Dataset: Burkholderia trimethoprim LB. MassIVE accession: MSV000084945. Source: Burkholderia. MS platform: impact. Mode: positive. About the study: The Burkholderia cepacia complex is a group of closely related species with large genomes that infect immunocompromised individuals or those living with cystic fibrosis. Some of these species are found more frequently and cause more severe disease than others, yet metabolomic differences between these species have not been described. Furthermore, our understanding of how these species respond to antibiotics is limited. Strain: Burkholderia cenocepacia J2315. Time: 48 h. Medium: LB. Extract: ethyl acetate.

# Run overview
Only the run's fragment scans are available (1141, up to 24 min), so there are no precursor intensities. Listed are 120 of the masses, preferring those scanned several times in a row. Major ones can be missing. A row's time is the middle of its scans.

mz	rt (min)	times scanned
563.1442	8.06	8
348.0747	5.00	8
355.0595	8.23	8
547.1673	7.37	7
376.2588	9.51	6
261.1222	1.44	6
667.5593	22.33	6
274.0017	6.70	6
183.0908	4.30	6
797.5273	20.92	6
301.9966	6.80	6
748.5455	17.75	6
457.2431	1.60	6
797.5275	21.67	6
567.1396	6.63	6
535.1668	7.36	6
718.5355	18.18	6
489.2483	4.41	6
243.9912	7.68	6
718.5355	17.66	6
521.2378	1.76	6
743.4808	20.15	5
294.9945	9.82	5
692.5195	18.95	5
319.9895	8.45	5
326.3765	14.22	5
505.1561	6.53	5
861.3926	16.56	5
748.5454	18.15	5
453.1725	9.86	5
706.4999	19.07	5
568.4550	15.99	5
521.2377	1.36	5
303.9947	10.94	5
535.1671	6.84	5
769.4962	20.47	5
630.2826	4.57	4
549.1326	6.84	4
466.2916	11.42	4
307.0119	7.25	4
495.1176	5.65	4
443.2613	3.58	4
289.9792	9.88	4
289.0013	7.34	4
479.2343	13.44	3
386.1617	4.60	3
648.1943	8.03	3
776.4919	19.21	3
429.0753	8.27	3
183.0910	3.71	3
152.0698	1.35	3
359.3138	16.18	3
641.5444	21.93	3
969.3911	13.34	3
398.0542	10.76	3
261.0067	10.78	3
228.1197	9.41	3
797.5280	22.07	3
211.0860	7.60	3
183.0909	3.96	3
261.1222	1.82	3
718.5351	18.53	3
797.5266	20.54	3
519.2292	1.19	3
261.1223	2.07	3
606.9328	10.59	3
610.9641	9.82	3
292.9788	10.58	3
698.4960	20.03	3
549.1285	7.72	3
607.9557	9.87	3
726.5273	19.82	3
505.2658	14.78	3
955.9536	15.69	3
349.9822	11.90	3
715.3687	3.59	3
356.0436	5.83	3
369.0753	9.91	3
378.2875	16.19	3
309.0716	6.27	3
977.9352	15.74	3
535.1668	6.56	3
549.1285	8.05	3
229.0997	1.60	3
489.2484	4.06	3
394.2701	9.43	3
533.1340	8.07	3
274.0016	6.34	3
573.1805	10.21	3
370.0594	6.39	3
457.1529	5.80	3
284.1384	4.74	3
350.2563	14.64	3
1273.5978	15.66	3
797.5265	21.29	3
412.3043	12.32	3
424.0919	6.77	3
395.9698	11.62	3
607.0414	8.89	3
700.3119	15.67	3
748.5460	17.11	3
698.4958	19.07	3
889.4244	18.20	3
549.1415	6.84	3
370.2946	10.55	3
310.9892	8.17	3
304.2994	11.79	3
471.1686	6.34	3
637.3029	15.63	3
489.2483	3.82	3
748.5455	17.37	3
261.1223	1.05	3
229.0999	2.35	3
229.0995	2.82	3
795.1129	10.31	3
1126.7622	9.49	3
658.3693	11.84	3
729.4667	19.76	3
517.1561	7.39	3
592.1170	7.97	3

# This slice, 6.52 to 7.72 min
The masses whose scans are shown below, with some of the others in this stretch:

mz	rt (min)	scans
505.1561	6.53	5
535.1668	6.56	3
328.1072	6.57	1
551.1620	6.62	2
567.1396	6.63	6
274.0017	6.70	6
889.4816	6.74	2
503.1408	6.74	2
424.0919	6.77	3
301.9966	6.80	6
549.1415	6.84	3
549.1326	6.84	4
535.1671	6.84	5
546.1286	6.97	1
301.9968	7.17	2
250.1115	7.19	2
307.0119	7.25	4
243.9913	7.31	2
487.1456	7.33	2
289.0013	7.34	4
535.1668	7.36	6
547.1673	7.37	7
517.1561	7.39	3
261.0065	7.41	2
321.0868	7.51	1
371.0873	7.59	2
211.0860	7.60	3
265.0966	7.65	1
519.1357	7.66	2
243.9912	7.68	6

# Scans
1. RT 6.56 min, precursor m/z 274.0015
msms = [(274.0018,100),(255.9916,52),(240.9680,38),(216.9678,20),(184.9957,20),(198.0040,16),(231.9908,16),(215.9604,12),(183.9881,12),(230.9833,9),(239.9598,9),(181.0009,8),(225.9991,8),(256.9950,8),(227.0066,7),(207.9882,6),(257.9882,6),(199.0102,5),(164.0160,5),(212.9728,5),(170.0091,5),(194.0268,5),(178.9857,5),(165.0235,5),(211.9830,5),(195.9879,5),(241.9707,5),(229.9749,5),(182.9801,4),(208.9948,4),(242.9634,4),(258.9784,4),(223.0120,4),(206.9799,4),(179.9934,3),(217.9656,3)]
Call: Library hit: 7-hydroxy-5,8-bis(methylsulanyl)-4H-1,4-benzothiazin-3-one; C10H11NO2S3; [M+H]+; CSc1cc(O)c(SC)c2c1NC(=O)CS2.
Peak formulas, by exact mass:
164.0160: C8H6NOS+ loss of C2H6OS2
170.0091: C7H8NS2+ loss of C3H4O2S
179.9934: C8H6NS2+ loss of C2H6O2S
181.0009: C8H7NS2+•
183.9881: C7H6NOS2+ loss of C3H6OS
184.9957: C7H7NOS2+•
194.0268: C9H8NO2S+ loss of CH4S2
195.9879: C8H6NOS2+ loss of C2H6OS
198.0040: C8H8NOS2+ loss of C2H4OS
207.9882: C9H6NOS2+
211.9830: C8H6NO2S2+ loss of C2H6S
212.9728: C8H7NS3+•
215.9604: C7H6NOS3+ loss of C3H6O
216.9678: C7H7NOS3+•
225.9991: C9H8NO2S2+ loss of CH4S
227.0066: C9H9NO2S2+•
229.9749: C8H8NOS3+ loss of C2H4O
230.9833: C8H9NOS3+•
231.9908: C8H10NOS3+ loss of C2H2O
239.9598: C9H6NOS3+
240.9680: C9H7NOS3+•
255.9916: C10H10NOS3+ loss of H2O
274.0018: precursor

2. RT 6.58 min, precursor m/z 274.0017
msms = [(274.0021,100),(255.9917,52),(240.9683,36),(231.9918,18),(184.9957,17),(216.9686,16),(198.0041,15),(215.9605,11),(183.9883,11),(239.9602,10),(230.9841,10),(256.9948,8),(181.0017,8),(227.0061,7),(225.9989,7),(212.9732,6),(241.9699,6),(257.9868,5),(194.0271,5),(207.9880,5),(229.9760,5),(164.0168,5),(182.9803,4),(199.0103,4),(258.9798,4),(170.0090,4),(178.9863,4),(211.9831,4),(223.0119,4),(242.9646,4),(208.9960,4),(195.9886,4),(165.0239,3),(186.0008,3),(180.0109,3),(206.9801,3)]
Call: Putatively 7-hydroxy-5,8-bis(methylsulanyl)-4H-1,4-benzothiazin-3-one (C10H11NO2S3, [M+H]+): CSc1cc(O)c(SC)c2c1NC(=O)CS2.
Peak formulas, by exact mass:
164.0168: C8H6NOS+ loss of C2H6OS2
170.0090: C7H8NS2+ loss of C3H4O2S
180.0109: C8H6NO2S+ loss of C2H6S2
181.0017: C8H7NS2+•
183.9883: C7H6NOS2+ loss of C3H6OS
184.9957: C7H7NOS2+•
194.0271: C9H8NO2S+ loss of CH4S2
195.9886: C8H6NOS2+ loss of C2H6OS
198.0041: C8H8NOS2+ loss of C2H4OS
207.9880: C9H6NOS2+
211.9831: C8H6NO2S2+ loss of C2H6S
212.9732: C8H7NS3+•
215.9605: C7H6NOS3+ loss of C3H6O
216.9686: C7H7NOS3+•
225.9989: C9H8NO2S2+ loss of CH4S
227.0061: C9H9NO2S2+•
229.9760: C8H8NOS3+ loss of C2H4O
230.9841: C8H9NOS3+•
231.9918: C8H10NOS3+ loss of C2H2O
239.9602: C9H6NOS3+
240.9683: C9H7NOS3+•
255.9917: C10H10NOS3+ loss of H2O
274.0021: precursor

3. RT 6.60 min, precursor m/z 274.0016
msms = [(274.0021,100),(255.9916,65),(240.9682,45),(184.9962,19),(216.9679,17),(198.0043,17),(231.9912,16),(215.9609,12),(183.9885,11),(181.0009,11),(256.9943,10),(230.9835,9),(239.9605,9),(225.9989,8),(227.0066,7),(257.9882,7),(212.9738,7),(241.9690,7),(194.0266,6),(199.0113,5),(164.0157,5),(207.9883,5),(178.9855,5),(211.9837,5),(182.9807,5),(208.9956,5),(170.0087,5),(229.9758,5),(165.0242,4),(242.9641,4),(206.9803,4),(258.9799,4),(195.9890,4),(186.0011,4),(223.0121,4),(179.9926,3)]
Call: 7-hydroxy-5,8-bis(methylsulanyl)-4H-1,4-benzothiazin-3-one, C10H11NO2S3, [M+H]+, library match (level 2). SMILES CSc1cc(O)c(SC)c2c1NC(=O)CS2.
Peak formulas, by exact mass:
164.0157: C8H6NOS+ loss of C2H6OS2
170.0087: C7H8NS2+ loss of C3H4O2S
179.9926: C8H6NS2+ loss of C2H6O2S
181.0009: C8H7NS2+•
183.9885: C7H6NOS2+ loss of C3H6OS
184.9962: C7H7NOS2+•
194.0266: C9H8NO2S+ loss of CH4S2
195.9890: C8H6NOS2+ loss of C2H6OS
198.0043: C8H8NOS2+ loss of C2H4OS
207.9883: C9H6NOS2+
211.9837: C8H6NO2S2+ loss of C2H6S
212.9738: C8H7NS3+•
215.9609: C7H6NOS3+ loss of C3H6O
216.9679: C7H7NOS3+•
225.9989: C9H8NO2S2+ loss of CH4S
227.0066: C9H9NO2S2+•
229.9758: C8H8NOS3+ loss of C2H4O
230.9835: C8H9NOS3+•
231.9912: C8H10NOS3+ loss of C2H2O
239.9605: C9H6NOS3+
240.9682: C9H7NOS3+•
255.9916: C10H10NOS3+ loss of H2O
274.0021: precursor

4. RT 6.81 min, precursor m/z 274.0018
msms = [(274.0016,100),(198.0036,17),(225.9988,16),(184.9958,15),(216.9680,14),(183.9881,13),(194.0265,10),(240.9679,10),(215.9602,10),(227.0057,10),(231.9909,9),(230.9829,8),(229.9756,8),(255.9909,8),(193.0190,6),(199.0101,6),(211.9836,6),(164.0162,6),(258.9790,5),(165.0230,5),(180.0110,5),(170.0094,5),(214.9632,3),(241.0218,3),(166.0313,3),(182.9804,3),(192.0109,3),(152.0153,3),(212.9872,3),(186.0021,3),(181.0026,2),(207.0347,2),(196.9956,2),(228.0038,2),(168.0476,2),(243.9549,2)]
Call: Tentative: 7-hydroxy-5,8-bis(methylsulanyl)-4H-1,4-benzothiazin-3-one (C10H11NO2S3, [M+H]+), CSc1cc(O)c(SC)c2c1NC(=O)CS2, or a close isomer.
Peak formulas, by exact mass:
164.0162: C8H6NOS+ loss of C2H6OS2
165.0230: C8H7NOS+•
168.0476: C8H10NOS+ loss of C2H2OS2
170.0094: C7H8NS2+ loss of C3H4O2S
180.0110: C8H6NO2S+ loss of C2H6S2
182.9804: C7H5NOS2+•
183.9881: C7H6NOS2+ loss of C3H6OS
184.9958: C7H7NOS2+•
193.0190: C9H7NO2S+•
194.0265: C9H8NO2S+ loss of CH4S2
196.9956: C8H7NOS2+•
198.0036: C8H8NOS2+ loss of C2H4OS
211.9836: C8H6NO2S2+ loss of C2H6S
215.9602: C7H6NOS3+ loss of C3H6O
216.9680: C7H7NOS3+•
225.9988: C9H8NO2S2+ loss of CH4S
227.0057: C9H9NO2S2+•
229.9756: C8H8NOS3+ loss of C2H4O
230.9829: C8H9NOS3+•
231.9909: C8H10NOS3+ loss of C2H2O
240.9679: C9H7NOS3+•
255.9909: C10H10NOS3+ loss of H2O
258.9790: C9H9NO2S3+•
274.0016: precursor

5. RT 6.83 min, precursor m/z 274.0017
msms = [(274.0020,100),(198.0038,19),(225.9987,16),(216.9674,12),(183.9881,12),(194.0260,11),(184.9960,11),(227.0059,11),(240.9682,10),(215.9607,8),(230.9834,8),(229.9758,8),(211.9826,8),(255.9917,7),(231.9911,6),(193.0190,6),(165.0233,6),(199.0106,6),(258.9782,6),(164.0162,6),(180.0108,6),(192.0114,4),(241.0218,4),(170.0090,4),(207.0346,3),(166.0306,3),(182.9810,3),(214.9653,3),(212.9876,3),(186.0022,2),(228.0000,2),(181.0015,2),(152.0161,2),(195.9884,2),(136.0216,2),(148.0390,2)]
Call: C10H11NO2S3, [M+H]+: 7-hydroxy-5,8-bis(methylsulanyl)-4H-1,4-benzothiazin-3-one or an isomer (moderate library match). CSc1cc(O)c(SC)c2c1NC(=O)CS2.
Peak formulas, by exact mass:
136.0216: C7H6NS+ loss of C3H6O2S2
164.0162: C8H6NOS+ loss of C2H6OS2
165.0233: C8H7NOS+•
170.0090: C7H8NS2+ loss of C3H4O2S
180.0108: C8H6NO2S+ loss of C2H6S2
181.0015: C8H7NS2+•
182.9810: C7H5NOS2+•
183.9881: C7H6NOS2+ loss of C3H6OS
184.9960: C7H7NOS2+•
193.0190: C9H7NO2S+•
194.0260: C9H8NO2S+ loss of CH4S2
195.9884: C8H6NOS2+ loss of C2H6OS
198.0038: C8H8NOS2+ loss of C2H4OS
199.0106: C8H9NOS2+•
211.9826: C8H6NO2S2+ loss of C2H6S
215.9607: C7H6NOS3+ loss of C3H6O
216.9674: C7H7NOS3+•
225.9987: C9H8NO2S2+ loss of CH4S
227.0059: C9H9NO2S2+•
229.9758: C8H8NOS3+ loss of C2H4O
230.9834: C8H9NOS3+•
231.9911: C8H10NOS3+ loss of C2H2O
240.9682: C9H7NOS3+•
255.9917: C10H10NOS3+ loss of H2O
258.9782: C9H9NO2S3+•
274.0020: precursor

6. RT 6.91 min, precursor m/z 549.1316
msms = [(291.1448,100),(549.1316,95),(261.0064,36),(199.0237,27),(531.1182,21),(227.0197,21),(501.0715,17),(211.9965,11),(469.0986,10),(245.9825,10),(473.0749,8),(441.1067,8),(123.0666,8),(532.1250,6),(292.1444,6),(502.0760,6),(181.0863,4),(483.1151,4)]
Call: Ion C18H20F3N8O9+; neutral C18H19F3N8O9, RDBE 12; structure open.
Peak formulas, by exact mass:
473.0749: C15H12F3N8O7+ loss of C3H8O2
483.1151: C17H17F2N8O7+ loss of CH3FO2
501.0715: C16H12F3N8O8+
531.1182: C18H18F3N8O8+ loss of H2O
549.1316: precursor

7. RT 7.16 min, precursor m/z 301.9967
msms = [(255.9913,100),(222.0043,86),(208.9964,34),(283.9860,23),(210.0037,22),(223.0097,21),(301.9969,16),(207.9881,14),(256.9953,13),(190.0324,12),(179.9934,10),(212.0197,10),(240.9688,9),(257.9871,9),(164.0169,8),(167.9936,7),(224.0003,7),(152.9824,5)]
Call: C11H12NO3S3+; most likely C11H11NO3S3 as [M+H]+. No structure assigned. (p = 0.98).
Peak formulas, by exact mass:
152.9824: C7H5S2+ loss of C4H7NO3S
164.0169: C8H6NOS+ loss of C3H6O2S2
167.9936: C7H6NS2+ loss of C4H6O3S
179.9934: C8H6NS2+ loss of C3H6O3S
190.0324: C10H8NOS+ loss of CH4O2S2
207.9881: C9H6NOS2+ loss of C2H6O2S
208.9964: C9H7NOS2+•
210.0037: C9H8NOS2+ loss of C2H4O2S
212.0197: C9H10NOS2+ loss of C2H2O2S
222.0043: C10H8NOS2+ loss of CH4O2S
255.9913: C10H10NOS3+ loss of CH2O2
283.9860: C11H10NO2S3+ loss of H2O
301.9969: precursor

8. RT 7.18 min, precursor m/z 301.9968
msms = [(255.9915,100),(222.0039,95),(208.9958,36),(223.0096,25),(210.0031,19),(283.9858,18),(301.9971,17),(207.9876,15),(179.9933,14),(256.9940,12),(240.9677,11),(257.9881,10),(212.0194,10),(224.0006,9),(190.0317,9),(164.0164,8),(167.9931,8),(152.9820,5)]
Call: C11H12NO3S3+; most likely C11H11NO3S3 as [M+H]+. No structure assigned. (p = 0.98).
Peak formulas, by exact mass:
152.9820: C7H5S2+ loss of C4H7NO3S
164.0164: C8H6NOS+ loss of C3H6O2S2
167.9931: C7H6NS2+ loss of C4H6O3S
179.9933: C8H6NS2+ loss of C3H6O3S
190.0317: C10H8NOS+ loss of CH4O2S2
207.9876: C9H6NOS2+ loss of C2H6O2S
208.9958: C9H7NOS2+•
210.0031: C9H8NOS2+ loss of C2H4O2S
212.0194: C9H10NOS2+ loss of C2H2O2S
222.0039: C10H8NOS2+ loss of CH4O2S
240.9677: C9H7NOS3+•
255.9915: C10H10NOS3+ loss of CH2O2
283.9858: C11H10NO2S3+ loss of H2O
301.9971: precursor

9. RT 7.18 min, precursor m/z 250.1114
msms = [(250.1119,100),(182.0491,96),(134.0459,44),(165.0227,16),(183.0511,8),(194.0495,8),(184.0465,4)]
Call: C11H16N5S+; most likely C11H15N5S as [M+H]+. No structure assigned. (p = 0.98).
Peak formulas, by exact mass:
134.0459: C5H4N5+ loss of C6H12S
165.0227: C6H5N4S+ loss of C5H11N
182.0491: C6H8N5S+ loss of C5H8
194.0495: C7H8N5S+ loss of C4H8
250.1119: precursor
Chance of each structure for C11H15N5S [M+H]+:
N-(3-methylbut-2-enyl)-2-methylsulfanyl-7H-purin-6-amine, CSc1nc(NCC=C(C)C)c2[nH]cnc2n1 0.34
something else 0.66

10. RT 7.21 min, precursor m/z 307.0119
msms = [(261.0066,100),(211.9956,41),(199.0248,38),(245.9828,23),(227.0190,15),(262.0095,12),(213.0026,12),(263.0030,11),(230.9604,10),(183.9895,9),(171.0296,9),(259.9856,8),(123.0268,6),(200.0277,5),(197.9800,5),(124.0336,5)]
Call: C11H14O4S3, [M+H]+, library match (level 2). SMILES CSc1c(O)c(SC)c(SC)c(O)c1CC(=O)O.
Peak formulas, by exact mass:
171.0296: C8H11S2+ loss of C3H4O4S
199.0248: C9H11OS2+ loss of C2H4O3S
211.9956: C9H8O2S2+•
213.0026: C9H9O2S2+ loss of C2H6O2S
227.0190: C10H11O2S2+ loss of CH4O2S
230.9604: C8H7O2S3+ loss of C3H8O2
245.9828: C9H10O2S3+•
261.0066: C10H13O2S3+ loss of CH2O2

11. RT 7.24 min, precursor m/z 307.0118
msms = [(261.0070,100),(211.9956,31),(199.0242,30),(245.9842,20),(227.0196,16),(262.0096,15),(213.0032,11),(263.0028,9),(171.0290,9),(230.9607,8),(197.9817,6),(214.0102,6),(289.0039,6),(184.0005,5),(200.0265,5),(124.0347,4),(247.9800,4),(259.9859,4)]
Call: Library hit: CSc1c(O)c(SC)c(SC)c(O)c1CC(=O)O; C11H14O4S3; [M+H]+.
Peak formulas, by exact mass:
171.0290: C8H11S2+ loss of C3H4O4S
199.0242: C9H11OS2+ loss of C2H4O3S
211.9956: C9H8O2S2+•
213.0032: C9H9O2S2+ loss of C2H6O2S
227.0196: C10H11O2S2+ loss of CH4O2S
230.9607: C8H7O2S3+ loss of C3H8O2
245.9842: C9H10O2S3+•
261.0070: C10H13O2S3+ loss of CH2O2

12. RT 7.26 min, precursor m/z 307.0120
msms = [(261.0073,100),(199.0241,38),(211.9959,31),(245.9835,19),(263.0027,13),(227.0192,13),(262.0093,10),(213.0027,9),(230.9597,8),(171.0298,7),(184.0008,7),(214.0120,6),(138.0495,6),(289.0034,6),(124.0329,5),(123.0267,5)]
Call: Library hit: CSc1c(O)c(SC)c(SC)c(O)c1CC(=O)O; C11H14O4S3; [M+H]+.
Peak formulas, by exact mass:
171.0298: C8H11S2+ loss of C3H4O4S
199.0241: C9H11OS2+ loss of C2H4O3S
211.9959: C9H8O2S2+•
213.0027: C9H9O2S2+ loss of C2H6O2S
227.0192: C10H11O2S2+ loss of CH4O2S
230.9597: C8H7O2S3+ loss of C3H8O2
245.9835: C9H10O2S3+•
261.0073: C10H13O2S3+ loss of CH2O2
289.0034: C11H13O3S3+ loss of H2O

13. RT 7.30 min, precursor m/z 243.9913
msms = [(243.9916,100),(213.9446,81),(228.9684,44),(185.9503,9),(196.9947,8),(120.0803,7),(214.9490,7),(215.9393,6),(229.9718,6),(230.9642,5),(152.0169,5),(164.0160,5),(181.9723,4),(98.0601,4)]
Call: C9H10NOS3+; most likely C9H9NOS3 as [M+H]+. No structure assigned. (p = 0.99).
Peak formulas, by exact mass:
98.0601: C5H8NO+ loss of C4H2S3
120.0803: C8H10N+ loss of COS3
152.0169: C7H6NOS+ loss of C2H4S2
164.0160: C8H6NOS+ loss of CH4S2
181.9723: C7H4NOS2+ loss of C2H6S
185.9503: C6H4NS3+ loss of C3H6O
213.9446: C7H4NOS3+ loss of C2H6
228.9684: C8H7NOS3+•
243.9916: precursor
Chance of each structure for C9H9NOS3 [M+H]+:
CSc1nc2ccc(O)c(SC)c2s1 (in silico) 0.08
CSc1cc(O)c2nc(SC)sc2c1 (in silico) 0.05
CSc1nc2c(SC)cc(O)cc2s1 (in silico) 0.03
something else 0.84

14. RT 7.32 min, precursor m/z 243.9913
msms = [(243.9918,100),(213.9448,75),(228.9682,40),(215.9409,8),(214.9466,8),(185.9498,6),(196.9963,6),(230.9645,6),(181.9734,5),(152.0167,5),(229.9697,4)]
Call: C9H10NOS3+; most likely C9H9NOS3 as [M+H]+. No structure assigned. (p = 0.99).
Peak formulas, by exact mass:
152.0167: C7H6NOS+ loss of C2H4S2
181.9734: C7H4NOS2+ loss of C2H6S
185.9498: C6H4NS3+ loss of C3H6O
213.9448: C7H4NOS3+ loss of C2H6
228.9682: C8H7NOS3+•
243.9918: precursor
Chance of each structure for C9H9NOS3 [M+H]+:
CSc1nc2ccc(O)c(SC)c2s1 (in silico) 0.08
CSc1cc(O)c2nc(SC)sc2c1 (in silico) 0.05
CSc1nc2c(SC)cc(O)cc2s1 (in silico) 0.03
something else 0.84

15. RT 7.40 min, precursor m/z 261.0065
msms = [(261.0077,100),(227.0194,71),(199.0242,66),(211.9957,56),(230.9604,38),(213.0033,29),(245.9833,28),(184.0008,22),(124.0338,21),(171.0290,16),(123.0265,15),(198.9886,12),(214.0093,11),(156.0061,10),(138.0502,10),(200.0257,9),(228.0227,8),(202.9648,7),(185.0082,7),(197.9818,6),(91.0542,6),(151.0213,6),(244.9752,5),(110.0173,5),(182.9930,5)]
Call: The ion is C10H13O2S3+. (p = 1.00).
Peak formulas, by exact mass:
91.0542: C7H7+ loss of C3H6O2S3
123.0265: C7H7S+ loss of C3H6O2S2
124.0338: C7H8S+•
138.0502: C8H10S+•
151.0213: C8H7OS+ loss of C2H6OS2
156.0061: C7H8S2+•
171.0290: C8H11S2+ loss of C2H2O2S
182.9930: C8H7OS2+ loss of C2H6OS
184.0008: C8H8OS2+•
185.0082: C8H9OS2+ loss of C2H4OS
198.9886: C8H7O2S2+ loss of C2H6S
199.0242: C9H11OS2+ loss of CH2OS
202.9648: C7H7OS3+ loss of C3H6O
211.9957: C9H8O2S2+•
213.0033: C9H9O2S2+ loss of CH4S
227.0194: C10H11O2S2+ loss of H2S
230.9604: C8H7O2S3+ loss of C2H6
244.9752: C9H9O2S3+ loss of CH4
245.9833: C9H10O2S3+•
261.0077: precursor

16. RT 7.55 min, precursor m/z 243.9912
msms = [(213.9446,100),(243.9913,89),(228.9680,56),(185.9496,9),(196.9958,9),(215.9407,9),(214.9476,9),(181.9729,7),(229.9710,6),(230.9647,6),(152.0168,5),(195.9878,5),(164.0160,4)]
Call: C9H10NOS3+; most likely C9H9NOS3 as [M+H]+. No structure assigned. (p = 0.99).
Peak formulas, by exact mass:
152.0168: C7H6NOS+ loss of C2H4S2
164.0160: C8H6NOS+ loss of CH4S2
181.9729: C7H4NOS2+ loss of C2H6S
185.9496: C6H4NS3+ loss of C3H6O
195.9878: C8H6NOS2+ loss of CH4S
213.9446: C7H4NOS3+ loss of C2H6
228.9680: C8H7NOS3+•
243.9913: precursor
Chance of each structure for C9H9NOS3 [M+H]+:
CSc1nc2ccc(O)c(SC)c2s1 (in silico) 0.08
CSc1cc(O)c2nc(SC)sc2c1 (in silico) 0.05
CSc1nc2c(SC)cc(O)cc2s1 (in silico) 0.03
something else 0.84

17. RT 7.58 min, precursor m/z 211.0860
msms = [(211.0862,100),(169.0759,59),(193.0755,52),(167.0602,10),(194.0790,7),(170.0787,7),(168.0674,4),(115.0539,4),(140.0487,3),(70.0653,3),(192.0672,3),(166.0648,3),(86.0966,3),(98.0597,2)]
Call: 1-acetyl beta carboline, C13H10N2O, [M+H]+, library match (level 2). SMILES CC(=O)c1nccc2c1[nH]c1ccccc12.
Peak formulas, by exact mass:
166.0648: C12H8N+ loss of CH3NO
167.0602: C11H7N2+ loss of C2H4O
169.0759: C11H9N2+ loss of C2H2O
193.0755: C13H9N2+ loss of H2O
211.0862: precursor

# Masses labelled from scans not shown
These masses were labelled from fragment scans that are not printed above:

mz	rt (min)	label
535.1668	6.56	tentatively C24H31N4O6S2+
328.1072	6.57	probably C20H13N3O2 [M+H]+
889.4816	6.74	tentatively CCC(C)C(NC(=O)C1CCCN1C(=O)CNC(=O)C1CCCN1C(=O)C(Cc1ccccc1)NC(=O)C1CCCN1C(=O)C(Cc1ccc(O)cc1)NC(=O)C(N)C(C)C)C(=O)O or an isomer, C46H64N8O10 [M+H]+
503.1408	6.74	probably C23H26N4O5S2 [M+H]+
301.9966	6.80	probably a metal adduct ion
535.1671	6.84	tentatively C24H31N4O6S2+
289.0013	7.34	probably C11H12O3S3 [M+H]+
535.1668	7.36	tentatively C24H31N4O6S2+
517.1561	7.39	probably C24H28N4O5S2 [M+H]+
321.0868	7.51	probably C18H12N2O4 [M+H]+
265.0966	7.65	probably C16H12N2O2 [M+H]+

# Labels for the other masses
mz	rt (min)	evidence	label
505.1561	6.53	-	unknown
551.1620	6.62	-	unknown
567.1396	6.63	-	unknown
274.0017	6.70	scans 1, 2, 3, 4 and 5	putatively 7-hydroxy-5,8-bis(methylsulanyl)-4H-1,4-benzothiazin-3-one, C10H11NO2S3 [M+H]+
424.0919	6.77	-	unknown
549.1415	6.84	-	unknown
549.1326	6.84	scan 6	C18H20F3N8O9+
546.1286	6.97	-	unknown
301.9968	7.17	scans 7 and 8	probably C11H11NO3S3 [M+H]+
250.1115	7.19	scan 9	probably C11H15N5S [M+H]+
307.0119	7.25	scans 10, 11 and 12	putatively CSc1c(O)c(SC)c(SC)c(O)c1CC(=O)O, C11H14O4S3 [M+H]+
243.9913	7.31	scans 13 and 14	probably C9H9NOS3 [M+H]+
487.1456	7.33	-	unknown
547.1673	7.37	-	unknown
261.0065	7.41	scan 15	C10H13O2S3+
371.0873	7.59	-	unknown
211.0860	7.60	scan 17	putatively 1-acetyl beta carboline, C13H10N2O [M+H]+
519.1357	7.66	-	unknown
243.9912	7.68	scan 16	probably C9H9NOS3 [M+H]+